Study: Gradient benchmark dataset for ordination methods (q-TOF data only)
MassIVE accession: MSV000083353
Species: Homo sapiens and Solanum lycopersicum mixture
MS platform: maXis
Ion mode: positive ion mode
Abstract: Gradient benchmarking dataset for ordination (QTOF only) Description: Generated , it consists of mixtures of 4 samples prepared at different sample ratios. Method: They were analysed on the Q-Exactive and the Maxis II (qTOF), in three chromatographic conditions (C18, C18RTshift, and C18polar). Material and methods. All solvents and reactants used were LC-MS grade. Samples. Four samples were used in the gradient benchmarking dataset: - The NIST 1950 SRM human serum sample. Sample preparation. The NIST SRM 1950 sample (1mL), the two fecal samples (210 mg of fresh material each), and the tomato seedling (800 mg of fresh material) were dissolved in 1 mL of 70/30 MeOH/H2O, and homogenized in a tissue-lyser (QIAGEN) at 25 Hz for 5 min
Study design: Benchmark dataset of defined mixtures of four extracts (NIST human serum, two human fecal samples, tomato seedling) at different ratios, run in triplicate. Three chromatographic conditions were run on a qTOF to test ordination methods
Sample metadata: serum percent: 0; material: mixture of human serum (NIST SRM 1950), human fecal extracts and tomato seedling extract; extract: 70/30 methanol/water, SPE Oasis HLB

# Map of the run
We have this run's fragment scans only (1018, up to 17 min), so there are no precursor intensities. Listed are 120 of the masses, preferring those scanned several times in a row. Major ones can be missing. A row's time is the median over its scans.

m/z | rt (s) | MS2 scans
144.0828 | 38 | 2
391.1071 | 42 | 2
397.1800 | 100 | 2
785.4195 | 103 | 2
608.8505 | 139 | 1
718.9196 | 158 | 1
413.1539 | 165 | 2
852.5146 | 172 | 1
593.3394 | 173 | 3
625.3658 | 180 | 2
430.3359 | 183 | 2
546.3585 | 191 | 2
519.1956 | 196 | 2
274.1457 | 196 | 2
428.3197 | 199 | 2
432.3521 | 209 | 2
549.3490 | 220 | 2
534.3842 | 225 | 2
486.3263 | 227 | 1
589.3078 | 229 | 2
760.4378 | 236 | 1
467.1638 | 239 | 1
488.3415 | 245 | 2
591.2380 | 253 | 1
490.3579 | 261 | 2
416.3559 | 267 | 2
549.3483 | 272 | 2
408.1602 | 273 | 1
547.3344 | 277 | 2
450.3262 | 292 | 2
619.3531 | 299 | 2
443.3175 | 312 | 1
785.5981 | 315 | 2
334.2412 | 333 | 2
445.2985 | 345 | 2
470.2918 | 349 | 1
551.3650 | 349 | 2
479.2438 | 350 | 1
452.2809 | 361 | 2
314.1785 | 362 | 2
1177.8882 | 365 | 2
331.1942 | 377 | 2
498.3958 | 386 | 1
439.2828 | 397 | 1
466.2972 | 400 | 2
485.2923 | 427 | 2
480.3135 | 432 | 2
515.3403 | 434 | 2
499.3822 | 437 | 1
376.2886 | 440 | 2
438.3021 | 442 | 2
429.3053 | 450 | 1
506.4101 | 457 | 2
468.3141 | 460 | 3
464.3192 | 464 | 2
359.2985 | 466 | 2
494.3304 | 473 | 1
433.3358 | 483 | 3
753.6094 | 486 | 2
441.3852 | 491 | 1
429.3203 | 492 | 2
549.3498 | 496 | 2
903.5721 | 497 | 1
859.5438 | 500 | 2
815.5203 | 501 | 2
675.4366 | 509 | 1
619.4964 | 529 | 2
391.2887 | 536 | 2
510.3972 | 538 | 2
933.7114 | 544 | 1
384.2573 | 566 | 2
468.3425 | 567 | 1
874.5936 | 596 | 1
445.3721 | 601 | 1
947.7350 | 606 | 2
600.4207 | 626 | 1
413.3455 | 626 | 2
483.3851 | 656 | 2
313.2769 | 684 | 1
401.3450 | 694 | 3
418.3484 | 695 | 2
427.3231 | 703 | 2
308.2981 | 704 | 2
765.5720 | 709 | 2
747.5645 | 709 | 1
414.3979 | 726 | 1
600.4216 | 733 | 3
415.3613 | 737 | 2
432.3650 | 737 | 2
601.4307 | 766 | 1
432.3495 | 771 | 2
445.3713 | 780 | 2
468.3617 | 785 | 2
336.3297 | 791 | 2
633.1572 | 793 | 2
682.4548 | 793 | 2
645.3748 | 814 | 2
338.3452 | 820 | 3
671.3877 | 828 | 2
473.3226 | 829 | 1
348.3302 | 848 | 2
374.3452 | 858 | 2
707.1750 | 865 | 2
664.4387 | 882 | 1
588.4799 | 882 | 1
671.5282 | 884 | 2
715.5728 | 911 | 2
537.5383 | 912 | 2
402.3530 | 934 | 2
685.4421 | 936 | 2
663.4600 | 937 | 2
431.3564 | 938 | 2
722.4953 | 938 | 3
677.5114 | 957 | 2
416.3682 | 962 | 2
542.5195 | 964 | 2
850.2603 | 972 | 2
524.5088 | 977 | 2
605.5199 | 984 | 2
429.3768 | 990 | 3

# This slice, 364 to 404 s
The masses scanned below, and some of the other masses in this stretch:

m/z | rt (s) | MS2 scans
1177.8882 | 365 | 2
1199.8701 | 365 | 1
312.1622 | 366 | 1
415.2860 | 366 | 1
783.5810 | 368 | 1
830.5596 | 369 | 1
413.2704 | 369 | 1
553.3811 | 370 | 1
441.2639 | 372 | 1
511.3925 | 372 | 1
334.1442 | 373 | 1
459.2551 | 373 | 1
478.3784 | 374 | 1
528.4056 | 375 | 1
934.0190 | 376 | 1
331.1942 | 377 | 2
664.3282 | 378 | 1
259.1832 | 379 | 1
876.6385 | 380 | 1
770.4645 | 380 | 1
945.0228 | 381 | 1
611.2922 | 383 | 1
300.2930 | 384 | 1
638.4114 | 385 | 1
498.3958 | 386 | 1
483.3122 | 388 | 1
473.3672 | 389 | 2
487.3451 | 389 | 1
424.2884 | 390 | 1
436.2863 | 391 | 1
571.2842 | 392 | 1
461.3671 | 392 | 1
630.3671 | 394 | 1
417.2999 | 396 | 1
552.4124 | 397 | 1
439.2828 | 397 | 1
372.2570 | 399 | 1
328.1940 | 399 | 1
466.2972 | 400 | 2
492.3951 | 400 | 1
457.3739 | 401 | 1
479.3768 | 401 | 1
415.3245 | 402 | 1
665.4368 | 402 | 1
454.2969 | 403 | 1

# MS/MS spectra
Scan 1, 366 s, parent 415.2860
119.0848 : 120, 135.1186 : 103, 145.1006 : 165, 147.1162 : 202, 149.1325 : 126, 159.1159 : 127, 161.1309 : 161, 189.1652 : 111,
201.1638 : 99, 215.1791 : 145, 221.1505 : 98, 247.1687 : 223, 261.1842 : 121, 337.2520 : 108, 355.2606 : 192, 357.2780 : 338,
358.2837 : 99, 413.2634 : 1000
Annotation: Neutral losses: C2H4O2 to 355.2606. Small ions: 149.1325 C11H17+. No confident formula. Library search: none.

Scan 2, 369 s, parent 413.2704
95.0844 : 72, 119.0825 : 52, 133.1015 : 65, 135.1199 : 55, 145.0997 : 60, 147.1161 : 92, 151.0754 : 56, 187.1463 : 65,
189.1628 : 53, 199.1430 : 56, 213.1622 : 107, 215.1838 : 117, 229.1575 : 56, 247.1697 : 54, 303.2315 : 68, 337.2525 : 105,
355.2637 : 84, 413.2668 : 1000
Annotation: The ion is C24H38NaO4+.

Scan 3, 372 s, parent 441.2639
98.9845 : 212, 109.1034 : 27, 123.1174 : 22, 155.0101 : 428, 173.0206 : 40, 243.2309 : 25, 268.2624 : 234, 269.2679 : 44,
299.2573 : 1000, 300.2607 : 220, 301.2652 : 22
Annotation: A weak lead: LPG O-14:1, C20H41O8P, [M+H]+. A better scan would help confirm this. Confidence 0.59.
Assigned peaks: 299.2573 C18H35O3+ loss of C2H7O5P; 155.0101 C3H8O5P+; 98.9845 H4O4P+

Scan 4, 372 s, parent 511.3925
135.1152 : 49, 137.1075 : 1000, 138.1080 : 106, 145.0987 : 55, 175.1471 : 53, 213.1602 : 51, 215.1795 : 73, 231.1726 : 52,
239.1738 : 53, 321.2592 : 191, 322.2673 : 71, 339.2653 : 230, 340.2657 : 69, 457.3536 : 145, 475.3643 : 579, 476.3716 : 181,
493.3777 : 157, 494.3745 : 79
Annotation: [M+H]+ of C32H50N2O3; a weak lead is CC(CCC(=O)NCCNc1ccccc1)C1CCC2C3CCC4CC(O)CCC4(C)C3CC(O)C12C or something close to it. Confidence 0.51. Class: Steroids and steroid derivatives.
Assigned peaks: 493.3777 C32H49N2O2+ loss of H2O; 339.2653 C19H35N2O3+ loss of C13H16; 321.2592 C24H33+ loss of C8H18N2O3; 215.1795 C16H23+; 213.1602 C11H21N2O2+; 137.1075 C8H13N2+

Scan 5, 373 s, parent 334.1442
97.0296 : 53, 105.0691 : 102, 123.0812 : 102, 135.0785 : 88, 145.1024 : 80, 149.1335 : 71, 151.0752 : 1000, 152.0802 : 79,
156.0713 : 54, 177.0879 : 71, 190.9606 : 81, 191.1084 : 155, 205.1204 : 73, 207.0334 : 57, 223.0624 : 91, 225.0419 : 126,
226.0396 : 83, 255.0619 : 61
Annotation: [M+Na]+ of C19H21NO3; best candidate, uncertain: Piperettine, O=C(C=CC=CC=Cc1ccc2c(c1)OCO2)N1CCCCC1. Confidence 0.62. Class: Benzodioxoles. This ion alone may not settle the call.
Assigned peaks: 151.0752 C9H11O2+ loss of C10H10NNaO; 149.1335 C11H17+ loss of C8H4NNaO3; 145.1024 C11H13+ loss of C8H8NNaO3; 135.0785 C7H12NaO+ loss of C12H9NO2; 123.0812 C8H11O+

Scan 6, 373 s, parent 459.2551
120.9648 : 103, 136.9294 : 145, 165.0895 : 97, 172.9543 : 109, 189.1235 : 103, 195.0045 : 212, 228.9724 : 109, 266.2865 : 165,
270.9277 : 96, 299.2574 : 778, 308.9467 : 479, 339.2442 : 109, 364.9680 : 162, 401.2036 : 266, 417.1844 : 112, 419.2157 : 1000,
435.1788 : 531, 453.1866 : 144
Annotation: No confident formula. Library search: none.

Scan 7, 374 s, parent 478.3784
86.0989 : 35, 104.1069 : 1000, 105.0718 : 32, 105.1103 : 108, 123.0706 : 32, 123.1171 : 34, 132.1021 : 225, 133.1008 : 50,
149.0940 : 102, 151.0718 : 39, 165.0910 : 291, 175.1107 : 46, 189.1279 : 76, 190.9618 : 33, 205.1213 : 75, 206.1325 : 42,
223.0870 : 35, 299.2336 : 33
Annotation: Candidate ion formulas, none certain: C25H52NO7+, score 0.65. Under C25H52NO7+: fragment formulas: 189.1279 C13H17O+, 165.0910 C10H13O2+, 133.1008 C10H13+. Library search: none.

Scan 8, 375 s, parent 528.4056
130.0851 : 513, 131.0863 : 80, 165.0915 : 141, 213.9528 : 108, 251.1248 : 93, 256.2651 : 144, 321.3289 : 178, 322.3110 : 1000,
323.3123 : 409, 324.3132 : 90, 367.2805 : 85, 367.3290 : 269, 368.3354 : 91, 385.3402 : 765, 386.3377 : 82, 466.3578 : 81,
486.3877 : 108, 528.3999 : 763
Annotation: No confident formula. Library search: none.

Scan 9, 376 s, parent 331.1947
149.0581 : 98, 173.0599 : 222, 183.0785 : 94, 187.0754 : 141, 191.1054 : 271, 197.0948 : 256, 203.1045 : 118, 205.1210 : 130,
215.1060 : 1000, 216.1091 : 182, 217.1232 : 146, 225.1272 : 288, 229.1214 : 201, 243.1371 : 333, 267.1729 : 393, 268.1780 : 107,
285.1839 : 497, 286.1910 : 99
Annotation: The ion is C20H27O4+. A better scan would help confirm this.

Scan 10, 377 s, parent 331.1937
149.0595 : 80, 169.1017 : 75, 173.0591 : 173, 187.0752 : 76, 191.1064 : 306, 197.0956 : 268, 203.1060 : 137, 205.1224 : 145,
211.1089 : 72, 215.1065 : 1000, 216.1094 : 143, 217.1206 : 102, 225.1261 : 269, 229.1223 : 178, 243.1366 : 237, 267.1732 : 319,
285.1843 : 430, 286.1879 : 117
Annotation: [M+H]+ of C20H26O4; best candidate, uncertain: Carnosol, CC(C)c1cc2c(c(O)c1O)C13CCCC(C)(C)C1CC2OC3=O. Confidence 0.64.
Candidates for C20H26O4 [M+H]+, with the chance of each: Carnosol, CC(C)c1cc2c(c(O)c1O)C13CCCC(C)(C)C1CC2OC3=O 0.64; CC(C)c1cc2c(c(O)c1O)C1C3CCC(C)(C)C1CC2OC3=O 0.05; CC(C)c1cc(O)c2c(c1O)C1CC3C(C)(C)CCCC23C(=O)O1 0.04; CC(C)C1=CC(=O)C2=C(CCC3C(C)(C)CCCC23C(=O)O)C1=O 0.03; something else 0.24
Assigned peaks: 285.1843 C19H25O2+ loss of CH2O2; 229.1223 C15H17O2+ loss of C5H10O2; 215.1065 C14H15O2+ loss of C6H12O2; 205.1224 C13H17O2+ loss of C7H10O2; 197.0956 C14H13O+ loss of C6H14O3; 191.1064 C12H15O2+ loss of C8H12O2; 187.0752 C12H11O2+ loss of C8H16O2; 173.0591 C11H9O2+ loss of C9H18O2; 169.1017 C13H13+ loss of C7H14O4; 149.0595 C9H9O2+ loss of C11H18O2

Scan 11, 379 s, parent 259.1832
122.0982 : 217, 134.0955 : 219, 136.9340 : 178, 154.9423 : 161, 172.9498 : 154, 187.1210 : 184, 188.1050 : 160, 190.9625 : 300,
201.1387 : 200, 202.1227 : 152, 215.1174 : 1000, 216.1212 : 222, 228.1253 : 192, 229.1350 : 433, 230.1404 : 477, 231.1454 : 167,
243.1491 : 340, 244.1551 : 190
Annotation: No confident formula. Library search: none.

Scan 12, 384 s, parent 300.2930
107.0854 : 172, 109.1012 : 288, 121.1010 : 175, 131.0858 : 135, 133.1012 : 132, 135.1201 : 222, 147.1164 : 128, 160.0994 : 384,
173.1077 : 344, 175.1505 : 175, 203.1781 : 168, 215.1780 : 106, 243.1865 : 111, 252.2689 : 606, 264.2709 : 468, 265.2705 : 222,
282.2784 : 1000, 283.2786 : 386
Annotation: A weak lead: SPB 18:1;O2, C18H37NO2, [M+H]+.

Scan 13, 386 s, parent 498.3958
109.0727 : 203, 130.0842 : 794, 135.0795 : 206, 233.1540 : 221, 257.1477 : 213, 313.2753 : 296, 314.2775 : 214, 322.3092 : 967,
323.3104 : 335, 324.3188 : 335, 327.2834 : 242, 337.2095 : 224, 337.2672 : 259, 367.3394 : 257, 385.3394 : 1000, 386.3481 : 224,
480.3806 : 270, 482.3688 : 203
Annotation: Neutral losses: H2O to 480.3806. No confident formula. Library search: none.

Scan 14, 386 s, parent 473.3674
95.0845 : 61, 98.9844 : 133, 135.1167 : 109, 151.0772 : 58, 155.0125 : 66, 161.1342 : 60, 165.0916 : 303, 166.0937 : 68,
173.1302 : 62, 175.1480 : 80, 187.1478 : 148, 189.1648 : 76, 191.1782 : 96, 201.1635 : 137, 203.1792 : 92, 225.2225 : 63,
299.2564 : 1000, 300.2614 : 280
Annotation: The ion is C30H49O4+.

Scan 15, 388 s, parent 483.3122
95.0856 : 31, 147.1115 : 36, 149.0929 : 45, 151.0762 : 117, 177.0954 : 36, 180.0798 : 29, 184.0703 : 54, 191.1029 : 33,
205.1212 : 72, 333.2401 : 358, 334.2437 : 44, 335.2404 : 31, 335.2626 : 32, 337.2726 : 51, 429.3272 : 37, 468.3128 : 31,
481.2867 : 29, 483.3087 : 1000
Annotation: Small ions: 151.0762 C9H11O2+, 95.0856 C7H11+. No confident formula. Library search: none.

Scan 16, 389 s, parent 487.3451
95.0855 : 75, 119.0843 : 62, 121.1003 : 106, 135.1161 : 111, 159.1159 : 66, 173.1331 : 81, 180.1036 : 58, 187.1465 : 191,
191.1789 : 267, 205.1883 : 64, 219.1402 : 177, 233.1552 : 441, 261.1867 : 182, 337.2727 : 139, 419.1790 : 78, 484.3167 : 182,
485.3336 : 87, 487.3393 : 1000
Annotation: Small ions: 173.1331 C13H17+, 95.0855 C7H11+. No confident formula. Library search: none.

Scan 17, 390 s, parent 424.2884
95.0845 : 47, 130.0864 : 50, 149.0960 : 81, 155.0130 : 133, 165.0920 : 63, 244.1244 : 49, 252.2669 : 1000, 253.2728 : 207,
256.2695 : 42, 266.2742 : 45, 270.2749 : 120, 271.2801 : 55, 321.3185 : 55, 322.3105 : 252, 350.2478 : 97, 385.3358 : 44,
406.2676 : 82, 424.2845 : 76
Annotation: Best ion formula, uncertain: C20H43NO6P+. A better scan would help confirm this.

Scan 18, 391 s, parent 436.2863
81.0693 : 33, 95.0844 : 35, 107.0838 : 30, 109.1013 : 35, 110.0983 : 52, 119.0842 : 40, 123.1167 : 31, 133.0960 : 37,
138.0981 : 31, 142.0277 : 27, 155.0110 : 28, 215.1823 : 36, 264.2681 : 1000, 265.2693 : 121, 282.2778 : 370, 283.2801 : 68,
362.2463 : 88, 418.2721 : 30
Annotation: The ion is C21H43NO6P+. A better scan would help confirm this. Confidence 0.96.
Assigned peaks: 362.2463 C18H37NO4P+ loss of C3H6O2; 264.2681 C18H34N+ loss of C3H9O6P

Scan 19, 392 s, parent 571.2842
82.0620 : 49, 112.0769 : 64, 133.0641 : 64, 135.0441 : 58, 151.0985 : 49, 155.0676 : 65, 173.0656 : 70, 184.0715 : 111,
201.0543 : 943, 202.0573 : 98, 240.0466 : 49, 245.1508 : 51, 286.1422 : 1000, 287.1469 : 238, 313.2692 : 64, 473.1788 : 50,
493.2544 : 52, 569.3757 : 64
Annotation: Best ion formula, uncertain: C34H39N2O6+. A better scan would help confirm this. Confidence 0.88.
Assigned peaks: 286.1422 C14H22O6+•; 245.1508 C11H21N2O4+; 201.0543 C12H9O3+; 135.0441 C8H7O2+; 133.0641 C9H9O+

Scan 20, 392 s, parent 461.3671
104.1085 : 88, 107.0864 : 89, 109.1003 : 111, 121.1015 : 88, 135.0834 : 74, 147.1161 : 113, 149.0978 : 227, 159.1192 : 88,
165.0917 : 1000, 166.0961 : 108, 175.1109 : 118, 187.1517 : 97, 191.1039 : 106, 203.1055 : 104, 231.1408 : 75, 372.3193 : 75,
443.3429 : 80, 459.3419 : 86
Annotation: C29H49O4+; most likely C29H48O4 as [M+H]+. No structure assigned. Confidence 0.78. Class: Prenol lipids.
Candidates for C29H48O4 [M+H]+, with the chance of each: 13'-carboxy-alpha-tocopherol, Cc1c(C)c2c(c(C)c1O)CCC(C)(CCCC(C)CCCC(C)CCCC(C)C(=O)O)O2 0.39; Cc1c(C)c2c(c(C)c1O)CC(CCCC(C)CCCC(C)CCCC(C)C)C(C(=O)O)O2 (in silico) 0.03; something else 0.58
Assigned peaks: 165.0917 C10H13O2+; 121.1015 C9H13+; 107.0864 C8H11+

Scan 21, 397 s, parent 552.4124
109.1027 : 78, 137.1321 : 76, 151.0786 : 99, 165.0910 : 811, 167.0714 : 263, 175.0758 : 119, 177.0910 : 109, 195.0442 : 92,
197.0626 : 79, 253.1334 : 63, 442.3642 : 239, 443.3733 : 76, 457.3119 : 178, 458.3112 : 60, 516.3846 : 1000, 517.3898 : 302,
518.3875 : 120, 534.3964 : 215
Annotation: Neutral losses: H2O to 534.3964. Small ions: 167.0714 C9H11O3+, 137.1321 C10H17+. No confident formula. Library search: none.

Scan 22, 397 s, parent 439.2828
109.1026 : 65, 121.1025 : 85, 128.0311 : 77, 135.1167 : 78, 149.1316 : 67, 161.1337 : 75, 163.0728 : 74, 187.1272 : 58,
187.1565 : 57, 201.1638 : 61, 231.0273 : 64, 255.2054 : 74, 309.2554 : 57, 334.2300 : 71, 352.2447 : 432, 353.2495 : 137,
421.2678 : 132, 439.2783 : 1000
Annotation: Best ion formula, uncertain: C21H40N2NaO6+. This ion alone may not settle the call.

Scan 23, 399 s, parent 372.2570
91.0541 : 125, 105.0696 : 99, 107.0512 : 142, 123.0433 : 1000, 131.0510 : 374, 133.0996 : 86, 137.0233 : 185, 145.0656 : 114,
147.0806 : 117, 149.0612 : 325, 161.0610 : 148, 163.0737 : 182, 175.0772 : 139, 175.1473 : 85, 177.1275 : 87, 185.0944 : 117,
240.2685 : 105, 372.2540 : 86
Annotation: Best ion formula, uncertain: C23H34NO3+. A better scan would help confirm this.

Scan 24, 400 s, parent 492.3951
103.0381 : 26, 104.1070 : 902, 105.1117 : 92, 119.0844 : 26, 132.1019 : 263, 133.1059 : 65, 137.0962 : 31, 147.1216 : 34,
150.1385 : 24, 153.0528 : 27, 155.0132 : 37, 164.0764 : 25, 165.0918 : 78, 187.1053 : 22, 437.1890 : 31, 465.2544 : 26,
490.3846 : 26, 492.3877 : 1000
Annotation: Small ions: 104.1070 C5H14NO+. Possible markers: 104.1070 (choline). Candidate ion formulas, none certain: C26H54NO7+, score 0.32. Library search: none.

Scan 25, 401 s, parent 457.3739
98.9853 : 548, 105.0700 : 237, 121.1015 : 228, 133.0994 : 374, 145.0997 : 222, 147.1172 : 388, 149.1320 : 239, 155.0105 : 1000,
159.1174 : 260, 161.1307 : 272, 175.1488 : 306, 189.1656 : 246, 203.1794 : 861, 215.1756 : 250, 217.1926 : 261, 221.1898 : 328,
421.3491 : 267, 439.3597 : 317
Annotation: Best ion formula, uncertain: C30H49O3+. A better scan would help confirm this.

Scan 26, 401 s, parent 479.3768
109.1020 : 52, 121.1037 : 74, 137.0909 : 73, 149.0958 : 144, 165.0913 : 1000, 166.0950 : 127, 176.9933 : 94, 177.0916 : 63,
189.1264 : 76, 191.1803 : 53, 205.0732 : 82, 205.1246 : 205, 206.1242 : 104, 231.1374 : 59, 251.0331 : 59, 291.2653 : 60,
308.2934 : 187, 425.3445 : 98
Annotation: C29H51O5+; most likely C29H50O5 as [M+H]+. No structure assigned. Confidence 0.78.
Candidates for C29H50O5 [M+H]+, with the chance of each: Cc1c(C)c2c(c(C)c1O)CCC(C)(CCCC(C)CCCC(C)(O)CCC(O)C(C)(C)O)O2 0.21; Cc1c(C)c2c(c(C)c1O)CCC(C)(CCCC(CO)CCCC(CO)CCCC(C)CO)O2 0.08; CCC(O)C(O)CCC(C)(O)CCCC(C)CCCC1(C)CCc2c(C)c(O)c(C)c(C)c2O1 0.05; something else 0.66
Assigned peaks: 425.3445 C29H45O2+ loss of 3 H2O; 231.1374 C15H19O2+; 191.1803 C14H23+; 177.0916 C11H13O2+; 165.0913 C10H13O2+; 149.0958 C10H13O+; 109.1020 C8H13+

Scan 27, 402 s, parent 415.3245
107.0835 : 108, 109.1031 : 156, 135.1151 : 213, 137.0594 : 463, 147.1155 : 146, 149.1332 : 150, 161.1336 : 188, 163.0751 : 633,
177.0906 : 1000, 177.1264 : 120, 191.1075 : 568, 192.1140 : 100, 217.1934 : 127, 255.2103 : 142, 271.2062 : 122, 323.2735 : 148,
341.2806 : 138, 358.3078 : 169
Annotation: The ion is C27H43O3+. A better scan would help confirm this. Confidence 0.95.
Assigned peaks: 323.2735 C24H35+ loss of C3H8O3; 271.2062 C19H27O+ loss of C8H16O2; 255.2103 C19H27+ loss of C8H16O3; 192.1140 C12H16O2+•; 191.1075 C12H15O2+; 177.0906 C11H13O2+; 163.0751 C10H11O2+; 161.1336 C12H17+; 149.1332 C11H17+; 137.0594 C8H9O2+

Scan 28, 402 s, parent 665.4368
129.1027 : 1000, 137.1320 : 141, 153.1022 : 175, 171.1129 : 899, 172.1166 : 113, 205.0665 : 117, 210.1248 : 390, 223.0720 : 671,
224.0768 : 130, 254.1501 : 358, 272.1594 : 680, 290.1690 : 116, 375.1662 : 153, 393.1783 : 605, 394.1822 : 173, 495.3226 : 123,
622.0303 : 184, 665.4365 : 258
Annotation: Small ions: 137.1320 C10H17+, 129.1027 C6H13N2O+. No confident formula. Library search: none.

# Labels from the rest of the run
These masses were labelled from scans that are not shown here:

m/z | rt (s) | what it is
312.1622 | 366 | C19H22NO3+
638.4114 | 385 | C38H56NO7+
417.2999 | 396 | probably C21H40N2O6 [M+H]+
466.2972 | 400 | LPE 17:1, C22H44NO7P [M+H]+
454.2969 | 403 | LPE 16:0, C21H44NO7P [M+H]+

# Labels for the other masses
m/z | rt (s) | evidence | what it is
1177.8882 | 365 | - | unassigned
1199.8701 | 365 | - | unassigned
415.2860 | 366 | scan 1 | unassigned
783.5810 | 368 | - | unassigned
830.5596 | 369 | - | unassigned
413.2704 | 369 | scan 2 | probably C24H38NaO4+
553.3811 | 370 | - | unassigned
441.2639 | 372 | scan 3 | tentatively LPG O-14:1, C20H41O8P [M+H]+
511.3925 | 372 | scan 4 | tentatively CC(CCC(=O)NCCNc1ccccc1)C1CCC2C3CCC4CC(O)CCC4(C)C3CC(O)C12C or an isomer, C32H50N2O3 [M+H]+
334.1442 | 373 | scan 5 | tentatively Piperettine, C19H21NO3 [M+Na]+
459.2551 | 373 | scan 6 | unassigned
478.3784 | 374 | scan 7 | unassigned
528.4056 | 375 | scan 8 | unassigned
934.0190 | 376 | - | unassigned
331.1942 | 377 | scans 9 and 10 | tentatively Carnosol, C20H26O4 [M+H]+
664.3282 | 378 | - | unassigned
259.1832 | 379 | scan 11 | unassigned
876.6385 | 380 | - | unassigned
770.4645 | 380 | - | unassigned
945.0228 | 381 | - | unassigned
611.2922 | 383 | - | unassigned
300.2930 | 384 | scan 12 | tentatively SPB 18:1;O2, C18H37NO2 [M+H]+
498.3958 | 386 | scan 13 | unassigned
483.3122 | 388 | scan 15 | unassigned
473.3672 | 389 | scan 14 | probably C30H49O4+
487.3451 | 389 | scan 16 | unassigned
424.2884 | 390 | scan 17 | tentatively C20H43NO6P+
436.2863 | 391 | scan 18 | probably C21H43NO6P+
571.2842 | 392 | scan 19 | tentatively C34H39N2O6+
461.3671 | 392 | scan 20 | probably C29H48O4 [M+H]+
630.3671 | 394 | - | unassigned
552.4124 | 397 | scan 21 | unassigned
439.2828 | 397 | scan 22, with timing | probably [M+Na]+ of the molecule that gives 417.2999 (C21H40N2O6)
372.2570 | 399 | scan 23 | tentatively C23H34NO3+
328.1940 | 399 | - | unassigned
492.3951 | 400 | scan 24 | unassigned
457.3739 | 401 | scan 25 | tentatively C30H49O3+
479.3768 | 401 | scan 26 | probably C29H50O5 [M+H]+
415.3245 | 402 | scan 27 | probably C27H43O3+
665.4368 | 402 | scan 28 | unassigned

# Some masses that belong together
- At 396 s, 2 masses probably come from one molecule, C21H40N2O6: 417.2999 [M+H]+ and 439.2828 [M+Na]+.